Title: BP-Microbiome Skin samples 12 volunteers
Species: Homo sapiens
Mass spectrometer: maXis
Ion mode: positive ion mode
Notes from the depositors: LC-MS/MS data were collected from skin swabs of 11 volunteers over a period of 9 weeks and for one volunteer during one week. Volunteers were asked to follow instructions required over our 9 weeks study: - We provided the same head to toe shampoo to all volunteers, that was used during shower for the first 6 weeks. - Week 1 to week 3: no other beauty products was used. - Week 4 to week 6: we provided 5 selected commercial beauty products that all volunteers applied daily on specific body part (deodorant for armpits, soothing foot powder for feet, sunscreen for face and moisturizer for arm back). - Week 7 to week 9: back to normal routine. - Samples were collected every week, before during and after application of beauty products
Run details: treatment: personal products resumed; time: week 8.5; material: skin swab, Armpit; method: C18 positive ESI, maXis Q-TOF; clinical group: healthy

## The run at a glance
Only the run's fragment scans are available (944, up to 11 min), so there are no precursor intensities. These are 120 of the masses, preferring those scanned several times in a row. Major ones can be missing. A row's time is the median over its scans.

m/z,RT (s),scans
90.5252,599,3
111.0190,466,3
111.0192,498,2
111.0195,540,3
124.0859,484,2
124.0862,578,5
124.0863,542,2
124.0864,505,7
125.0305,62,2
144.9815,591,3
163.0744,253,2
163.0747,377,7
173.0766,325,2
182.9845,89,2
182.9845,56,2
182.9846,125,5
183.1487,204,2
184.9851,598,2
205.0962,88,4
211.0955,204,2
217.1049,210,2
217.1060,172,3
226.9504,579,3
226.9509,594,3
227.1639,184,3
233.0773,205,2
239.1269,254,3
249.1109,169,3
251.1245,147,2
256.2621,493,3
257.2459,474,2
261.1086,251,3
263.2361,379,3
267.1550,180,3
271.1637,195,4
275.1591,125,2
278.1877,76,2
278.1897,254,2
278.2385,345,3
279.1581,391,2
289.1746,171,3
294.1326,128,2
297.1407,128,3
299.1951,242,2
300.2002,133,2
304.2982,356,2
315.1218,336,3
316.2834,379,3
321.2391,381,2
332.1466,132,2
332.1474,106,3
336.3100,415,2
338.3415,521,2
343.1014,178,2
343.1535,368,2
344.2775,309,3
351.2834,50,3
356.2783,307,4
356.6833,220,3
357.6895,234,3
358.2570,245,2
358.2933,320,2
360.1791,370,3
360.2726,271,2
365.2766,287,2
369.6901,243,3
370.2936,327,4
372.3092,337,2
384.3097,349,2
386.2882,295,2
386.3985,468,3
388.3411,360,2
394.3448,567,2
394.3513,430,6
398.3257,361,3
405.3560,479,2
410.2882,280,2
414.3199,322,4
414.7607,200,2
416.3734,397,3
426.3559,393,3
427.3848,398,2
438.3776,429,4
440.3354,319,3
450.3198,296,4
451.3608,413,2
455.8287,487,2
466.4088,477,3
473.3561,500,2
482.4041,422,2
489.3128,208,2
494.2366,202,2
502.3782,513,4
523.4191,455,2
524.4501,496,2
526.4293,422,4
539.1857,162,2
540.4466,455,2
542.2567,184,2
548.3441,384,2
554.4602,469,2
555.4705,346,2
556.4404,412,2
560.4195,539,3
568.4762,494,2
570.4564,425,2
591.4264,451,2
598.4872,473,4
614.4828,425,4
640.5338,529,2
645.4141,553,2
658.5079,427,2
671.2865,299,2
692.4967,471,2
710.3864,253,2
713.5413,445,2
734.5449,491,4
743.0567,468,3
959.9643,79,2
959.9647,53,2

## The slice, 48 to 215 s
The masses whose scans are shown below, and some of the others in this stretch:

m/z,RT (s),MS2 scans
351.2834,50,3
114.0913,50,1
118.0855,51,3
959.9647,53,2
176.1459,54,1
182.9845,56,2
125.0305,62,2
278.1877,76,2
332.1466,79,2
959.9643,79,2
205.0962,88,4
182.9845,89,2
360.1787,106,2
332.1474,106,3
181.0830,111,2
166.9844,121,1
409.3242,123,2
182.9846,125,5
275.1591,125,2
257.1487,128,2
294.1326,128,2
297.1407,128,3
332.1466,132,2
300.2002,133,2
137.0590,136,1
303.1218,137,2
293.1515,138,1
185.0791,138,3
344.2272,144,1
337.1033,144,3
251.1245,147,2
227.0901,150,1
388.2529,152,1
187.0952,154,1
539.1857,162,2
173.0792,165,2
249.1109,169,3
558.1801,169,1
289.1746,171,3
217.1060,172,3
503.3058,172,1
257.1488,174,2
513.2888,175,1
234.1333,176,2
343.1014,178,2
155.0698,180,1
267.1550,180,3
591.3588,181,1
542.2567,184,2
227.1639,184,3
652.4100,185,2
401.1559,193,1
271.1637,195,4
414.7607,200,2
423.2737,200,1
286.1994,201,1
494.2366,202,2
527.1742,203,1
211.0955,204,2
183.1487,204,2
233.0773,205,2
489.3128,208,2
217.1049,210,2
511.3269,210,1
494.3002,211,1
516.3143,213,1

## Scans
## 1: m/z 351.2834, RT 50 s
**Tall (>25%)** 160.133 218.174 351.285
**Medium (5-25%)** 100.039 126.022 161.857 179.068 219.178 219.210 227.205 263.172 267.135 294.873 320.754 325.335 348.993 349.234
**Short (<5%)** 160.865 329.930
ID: Ion C17H39N2O5+, likely [M+H]+ of C17H38N2O5; structure open. A better scan would help confirm this.
Peak assignments: 100.039: C4H6NO2+ | 160.133: C8H18NO2+ | 218.174: C11H24NO3+ | 219.210: C16H27+ | 351.285: C17H39N2O5+ precursor
Possible structures for C17H38N2O5 [M+H]+ (probability): CC(O)COC(C)CN(CCN(CC(C)O)CC(C)O)CC(C)O, p=0.31 | other, p=0.69

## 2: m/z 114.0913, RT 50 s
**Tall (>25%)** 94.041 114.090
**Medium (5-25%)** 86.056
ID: Best ion formula, uncertain: C6H12NO+.

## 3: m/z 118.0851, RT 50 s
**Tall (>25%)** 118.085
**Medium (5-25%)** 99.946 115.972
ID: The ion is C5H12NO2+. A better scan would help confirm this.

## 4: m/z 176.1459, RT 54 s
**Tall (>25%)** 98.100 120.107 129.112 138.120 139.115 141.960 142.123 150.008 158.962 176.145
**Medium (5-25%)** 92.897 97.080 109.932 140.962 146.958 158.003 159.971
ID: Precursor loses C6H6 to 98.100. No formula scored well. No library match.

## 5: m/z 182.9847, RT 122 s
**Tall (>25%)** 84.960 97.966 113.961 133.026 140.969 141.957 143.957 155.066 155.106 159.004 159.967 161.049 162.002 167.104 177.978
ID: Reads as inorganic or metal-containing ion. A better scan would help confirm this.

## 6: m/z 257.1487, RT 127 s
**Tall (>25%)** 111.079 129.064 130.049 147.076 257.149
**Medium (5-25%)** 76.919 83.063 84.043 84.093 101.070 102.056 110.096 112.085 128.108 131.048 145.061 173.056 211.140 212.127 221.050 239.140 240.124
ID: Ion C12H21N2O4+, likely [M+H]+ of C12H20N2O4; structure open. Likely class: Carboxylic acids and derivatives.
Peak assignments: 84.043: C4H6NO+ | 101.070: C4H9N2O+ | 110.096: C7H12N+ | 111.079: C7H11O+ | 128.108: C7H14NO+ | 130.049: C5H8NO3+ | 131.048: C9H7O+ | 145.061: C5H9N2O3+ | 147.076: C5H11N2O3+ | 173.056: C6H9N2O4+ | 212.127: C11H18NO3+ | 239.140: C12H19N2O3+ | 240.124: C12H18NO4+ | 257.149: C12H21N2O4+ precursor
Possible structures for C12H20N2O4 [M+H]+ (probability): N(2)-[(2E)-3-methylhex-2-enoyl]-glutamine, CCCC(C)=CC(=O)NC(CCC(N)=O)C(=O)O, p=0.17 | 5-amino-2-(hept-2-enoylamino)-5-oxopentanoic acid, CCCCC=CC(=O)NC(CCC(N)=O)C(=O)O (in silico), p=0.06 | other, p=0.77

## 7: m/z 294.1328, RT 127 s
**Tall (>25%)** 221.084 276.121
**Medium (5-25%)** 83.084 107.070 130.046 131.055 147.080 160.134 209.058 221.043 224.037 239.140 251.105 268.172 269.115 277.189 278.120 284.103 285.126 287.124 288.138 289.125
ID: Best ion formula, uncertain: C15H20NO5+.
Peak assignments: 107.070: C4H11O3+ | 147.080: C10H11O+ | 209.058: C14H9O2+ | 221.043: C11H9O5+ | 276.121: C15H18NO4+

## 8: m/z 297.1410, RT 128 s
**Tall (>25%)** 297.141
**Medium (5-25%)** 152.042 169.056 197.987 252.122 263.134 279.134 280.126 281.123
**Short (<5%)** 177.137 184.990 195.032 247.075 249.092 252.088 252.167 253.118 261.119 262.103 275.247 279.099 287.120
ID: Best ion formula, uncertain: C12H22N2NaO5+. A better scan would help confirm this.

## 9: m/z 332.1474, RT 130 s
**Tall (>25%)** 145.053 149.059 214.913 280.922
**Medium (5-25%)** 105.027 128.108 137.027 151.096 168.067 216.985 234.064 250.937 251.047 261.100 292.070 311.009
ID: Best ion formula, uncertain: C18H22NO5+. A better scan would help confirm this.
Peak assignments: 128.108: C7H14NO+ | 149.059: C9H9O2+ | 151.096: C6H15O4+ | 168.067: C8H10NO3+

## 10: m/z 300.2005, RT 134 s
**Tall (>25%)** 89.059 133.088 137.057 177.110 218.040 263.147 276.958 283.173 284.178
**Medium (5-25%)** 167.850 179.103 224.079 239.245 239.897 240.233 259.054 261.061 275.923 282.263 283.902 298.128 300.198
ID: Best ion formula, uncertain: C12H30NO7+. This ion alone may not settle the call. Much of the strong signal is not assigned to this ion.

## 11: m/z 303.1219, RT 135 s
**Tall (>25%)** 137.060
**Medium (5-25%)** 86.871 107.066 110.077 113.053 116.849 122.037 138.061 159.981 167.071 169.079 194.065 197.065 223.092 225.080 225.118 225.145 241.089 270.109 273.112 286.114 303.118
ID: Best ion formula, uncertain: C17H19O5+. A better scan would help confirm this. Much of the strong signal is not assigned to this ion.

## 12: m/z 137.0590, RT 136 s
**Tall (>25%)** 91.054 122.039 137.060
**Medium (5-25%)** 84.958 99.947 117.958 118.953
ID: The ion is C8H9O2+. A better scan would help confirm this.

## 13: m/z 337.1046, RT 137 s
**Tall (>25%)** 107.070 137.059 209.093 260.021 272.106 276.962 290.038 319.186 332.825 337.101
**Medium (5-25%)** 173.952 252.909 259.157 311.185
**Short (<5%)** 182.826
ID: Best ion formula, uncertain: C18H18NaO5+. This ion alone may not settle the call.

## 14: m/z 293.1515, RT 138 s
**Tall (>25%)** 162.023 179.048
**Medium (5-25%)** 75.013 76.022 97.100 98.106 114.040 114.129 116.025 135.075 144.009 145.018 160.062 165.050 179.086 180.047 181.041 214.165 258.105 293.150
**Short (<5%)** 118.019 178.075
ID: [M+H]+ of C12H24N2O4S; a weak lead is S-(1-hydroxy-3-methylhexan-3-yl)-cysteinylglycine, CCCC(C)(CCO)SCC(N)C(=O)NCC(=O)O or something close to it. Likely class: Carboxylic acids and derivatives.
Peak assignments: 76.022: C2H6NS+ | 97.100: C7H13+ | 162.023: C5H8NO3S+ | 179.048: C5H11N2O3S+ | 179.086: C6H15N2O2S+ | 180.047: C9H10NOS+ | 293.150: C12H25N2O4S+ precursor

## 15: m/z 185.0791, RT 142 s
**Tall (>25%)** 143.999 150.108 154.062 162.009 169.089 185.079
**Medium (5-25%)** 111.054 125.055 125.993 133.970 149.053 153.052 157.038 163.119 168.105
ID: Best ion formula, uncertain: C9H13O4+. A better scan would help confirm this. Much of the strong signal is not assigned to this ion.

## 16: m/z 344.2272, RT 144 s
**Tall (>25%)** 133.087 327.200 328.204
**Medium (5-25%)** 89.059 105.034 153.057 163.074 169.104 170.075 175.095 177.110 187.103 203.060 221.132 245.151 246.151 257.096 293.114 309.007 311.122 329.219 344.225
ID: C14H30O8, seen as [M+NH4]+; assigned to heptaethylene glycol, OCCOCCOCCOCCOCCOCCOCCO. Likely class: Organooxygen compounds. A better scan would help confirm this.
Peak assignments: 89.059: C4H9O2+ (*CCOCCO) | 105.034: C7H5O+ | 133.087: C6H13O3+ (*CCOCCOCCO) | 163.074: C10H11O2+ | 175.095: C8H15O4+ | 327.200: C14H31O8+ | 344.225: C14H34NO8+ precursor
Possible structures for C14H30O8 [M+NH4]+ (probability): heptaethylene glycol, OCCOCCOCCOCCOCCOCCOCCO, p=0.91 | other, p=0.09

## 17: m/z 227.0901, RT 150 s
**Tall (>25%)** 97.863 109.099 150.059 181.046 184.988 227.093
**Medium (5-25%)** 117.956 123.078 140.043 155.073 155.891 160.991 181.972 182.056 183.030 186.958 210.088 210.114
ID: The ion is C11H15O5+. A better scan would help confirm this. Much of the strong signal is not assigned to this ion.

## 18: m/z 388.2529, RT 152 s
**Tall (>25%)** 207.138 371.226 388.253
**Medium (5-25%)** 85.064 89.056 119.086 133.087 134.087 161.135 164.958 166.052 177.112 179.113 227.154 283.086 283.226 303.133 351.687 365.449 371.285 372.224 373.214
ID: Best ion formula, uncertain: C16H38NO9+. A better scan would help confirm this.
Peak assignments: 85.064: C5H9O+ | 119.086: C9H11+ | 133.087: C6H13O3+ | 177.112: C8H17O4+ | 207.138: C13H19O2+ | 371.226: C16H35O9+ | 372.224: C15H34NO9+ | 388.253: C16H38NO9+ precursor

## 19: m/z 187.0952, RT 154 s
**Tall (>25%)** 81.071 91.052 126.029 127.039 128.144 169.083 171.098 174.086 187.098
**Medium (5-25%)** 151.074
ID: The ion is C9H15O4+. A better scan would help confirm this.

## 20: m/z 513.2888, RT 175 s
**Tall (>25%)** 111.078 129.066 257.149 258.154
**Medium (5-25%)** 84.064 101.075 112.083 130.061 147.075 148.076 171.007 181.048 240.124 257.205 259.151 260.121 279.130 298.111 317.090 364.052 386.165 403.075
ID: The ion is C24H41N4O8+. Likely class: Carboxylic acids and derivatives.
Peak assignments: 129.066: C5H9N2O2+ | 130.061: C4H8N3O2+ | 147.075: C5H11N2O3+ | 181.048: C9H9O4+ | 240.124: C12H18NO4+ | 257.149: C12H21N2O4+ | 279.130: C9H19N4O6+

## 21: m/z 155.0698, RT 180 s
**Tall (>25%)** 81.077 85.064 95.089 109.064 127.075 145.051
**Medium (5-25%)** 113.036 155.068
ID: The ion is C8H11O3+.
Peak assignments: 85.064: C5H9O+ | 109.064: C7H9O+ | 127.075: C7H11O2+ | 155.068: C8H11O3+ precursor

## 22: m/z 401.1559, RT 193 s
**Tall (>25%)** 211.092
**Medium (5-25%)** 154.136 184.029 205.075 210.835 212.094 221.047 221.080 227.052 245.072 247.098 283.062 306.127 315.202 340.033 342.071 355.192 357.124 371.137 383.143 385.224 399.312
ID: Best ion formula, uncertain: C22H25O7+. A better scan would help confirm this. Much of the strong signal is not assigned to this ion.

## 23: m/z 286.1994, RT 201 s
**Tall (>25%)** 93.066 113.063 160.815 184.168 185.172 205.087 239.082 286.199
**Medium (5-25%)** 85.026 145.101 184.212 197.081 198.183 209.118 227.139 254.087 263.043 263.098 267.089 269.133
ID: Best ion formula, uncertain: C15H28NO4+. A better scan would help confirm this. Much of the strong signal is not assigned to this ion.

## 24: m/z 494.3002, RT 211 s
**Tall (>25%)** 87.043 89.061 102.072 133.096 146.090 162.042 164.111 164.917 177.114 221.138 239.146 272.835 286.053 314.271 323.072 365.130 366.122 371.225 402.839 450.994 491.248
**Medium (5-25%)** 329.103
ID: Fragments with one fitting formula: 133.096 C5H13N2O2+, 89.061 C4H9O2+, 87.043 C4H7O2+. No formula scored well. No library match.

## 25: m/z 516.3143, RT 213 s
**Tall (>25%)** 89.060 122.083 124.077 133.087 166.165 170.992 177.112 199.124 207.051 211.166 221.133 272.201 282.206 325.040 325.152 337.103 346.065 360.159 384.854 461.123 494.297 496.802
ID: Fragments with one fitting formula: 124.077 C7H10NO+, 89.060 C4H9O2+. No formula scored well. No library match.

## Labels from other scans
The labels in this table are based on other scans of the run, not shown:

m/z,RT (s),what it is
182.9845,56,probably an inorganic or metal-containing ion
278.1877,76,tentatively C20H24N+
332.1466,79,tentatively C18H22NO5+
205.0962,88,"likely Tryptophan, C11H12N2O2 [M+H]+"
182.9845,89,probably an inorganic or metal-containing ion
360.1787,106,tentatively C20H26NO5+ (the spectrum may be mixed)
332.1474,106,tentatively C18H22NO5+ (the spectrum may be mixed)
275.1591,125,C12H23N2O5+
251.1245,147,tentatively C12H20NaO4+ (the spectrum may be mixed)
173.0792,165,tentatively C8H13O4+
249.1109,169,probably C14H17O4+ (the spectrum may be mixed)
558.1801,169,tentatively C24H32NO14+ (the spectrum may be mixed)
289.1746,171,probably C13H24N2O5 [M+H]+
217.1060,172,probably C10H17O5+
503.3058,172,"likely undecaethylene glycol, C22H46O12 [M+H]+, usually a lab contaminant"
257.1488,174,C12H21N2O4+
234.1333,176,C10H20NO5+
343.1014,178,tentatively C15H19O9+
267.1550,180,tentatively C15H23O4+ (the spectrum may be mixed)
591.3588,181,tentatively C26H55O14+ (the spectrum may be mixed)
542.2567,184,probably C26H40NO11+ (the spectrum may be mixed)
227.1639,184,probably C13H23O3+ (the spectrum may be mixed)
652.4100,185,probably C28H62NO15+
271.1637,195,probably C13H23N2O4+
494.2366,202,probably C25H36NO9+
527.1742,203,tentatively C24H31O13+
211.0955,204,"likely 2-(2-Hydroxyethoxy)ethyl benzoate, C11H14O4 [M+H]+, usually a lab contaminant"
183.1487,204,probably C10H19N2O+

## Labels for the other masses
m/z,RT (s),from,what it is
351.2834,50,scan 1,probably C17H38N2O5 [M+H]+
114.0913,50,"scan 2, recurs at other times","tentatively C6H12NO+ (perhaps background, or a peak's tail)"
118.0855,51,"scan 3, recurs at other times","probably C5H12NO2+ (perhaps background, or a peak's tail)"
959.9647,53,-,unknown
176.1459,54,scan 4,unknown
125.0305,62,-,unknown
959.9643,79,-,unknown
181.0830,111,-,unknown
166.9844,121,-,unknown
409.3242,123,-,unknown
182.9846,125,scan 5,probably an inorganic or metal-containing ion
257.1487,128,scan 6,probably C12H20N2O4 [M+H]+
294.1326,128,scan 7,tentatively C15H20NO5+
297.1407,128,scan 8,tentatively C12H22N2NaO5+
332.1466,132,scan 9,tentatively C18H22NO5+
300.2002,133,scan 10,tentatively C12H30NO7+ (the spectrum may be mixed)
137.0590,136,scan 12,probably C8H9O2+
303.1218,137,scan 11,tentatively C17H19O5+ (the spectrum may be mixed)
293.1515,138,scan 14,"tentatively S-(1-hydroxy-3-methylhexan-3-yl)-cysteinylglycine or an isomer, C12H24N2O4S [M+H]+"
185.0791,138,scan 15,tentatively C9H13O4+ (the spectrum may be mixed)
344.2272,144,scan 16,"likely heptaethylene glycol, C14H30O8 [M+NH4]+, usually a lab contaminant"
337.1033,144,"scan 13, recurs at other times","tentatively C18H18NaO5+ (perhaps background, or a peak's tail)"
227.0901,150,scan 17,probably C11H15O5+ (the spectrum may be mixed)
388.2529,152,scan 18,tentatively C16H38NO9+
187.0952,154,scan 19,probably C9H15O4+
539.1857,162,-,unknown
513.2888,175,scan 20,C24H41N4O8+
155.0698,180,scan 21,C8H11O3+
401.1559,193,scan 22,tentatively C22H25O7+ (the spectrum may be mixed)
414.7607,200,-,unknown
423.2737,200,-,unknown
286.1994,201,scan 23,tentatively C15H28NO4+ (the spectrum may be mixed)
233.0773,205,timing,"probably [M+Na]+ of the molecule that gives 211.0955 (likely 2-(2-Hydroxyethoxy)ethyl benzoate), usually a lab contaminant"
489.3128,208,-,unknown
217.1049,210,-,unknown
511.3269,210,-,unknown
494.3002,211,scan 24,unknown
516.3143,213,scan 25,unknown

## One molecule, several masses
- At 204 s, 2 masses probably come from one molecule, likely 2-(2-Hydroxyethoxy)ethyl benzoate (C11H14O4), usually a lab contaminant: 211.0955 [M+H]+ and 233.0773 [M+Na]+.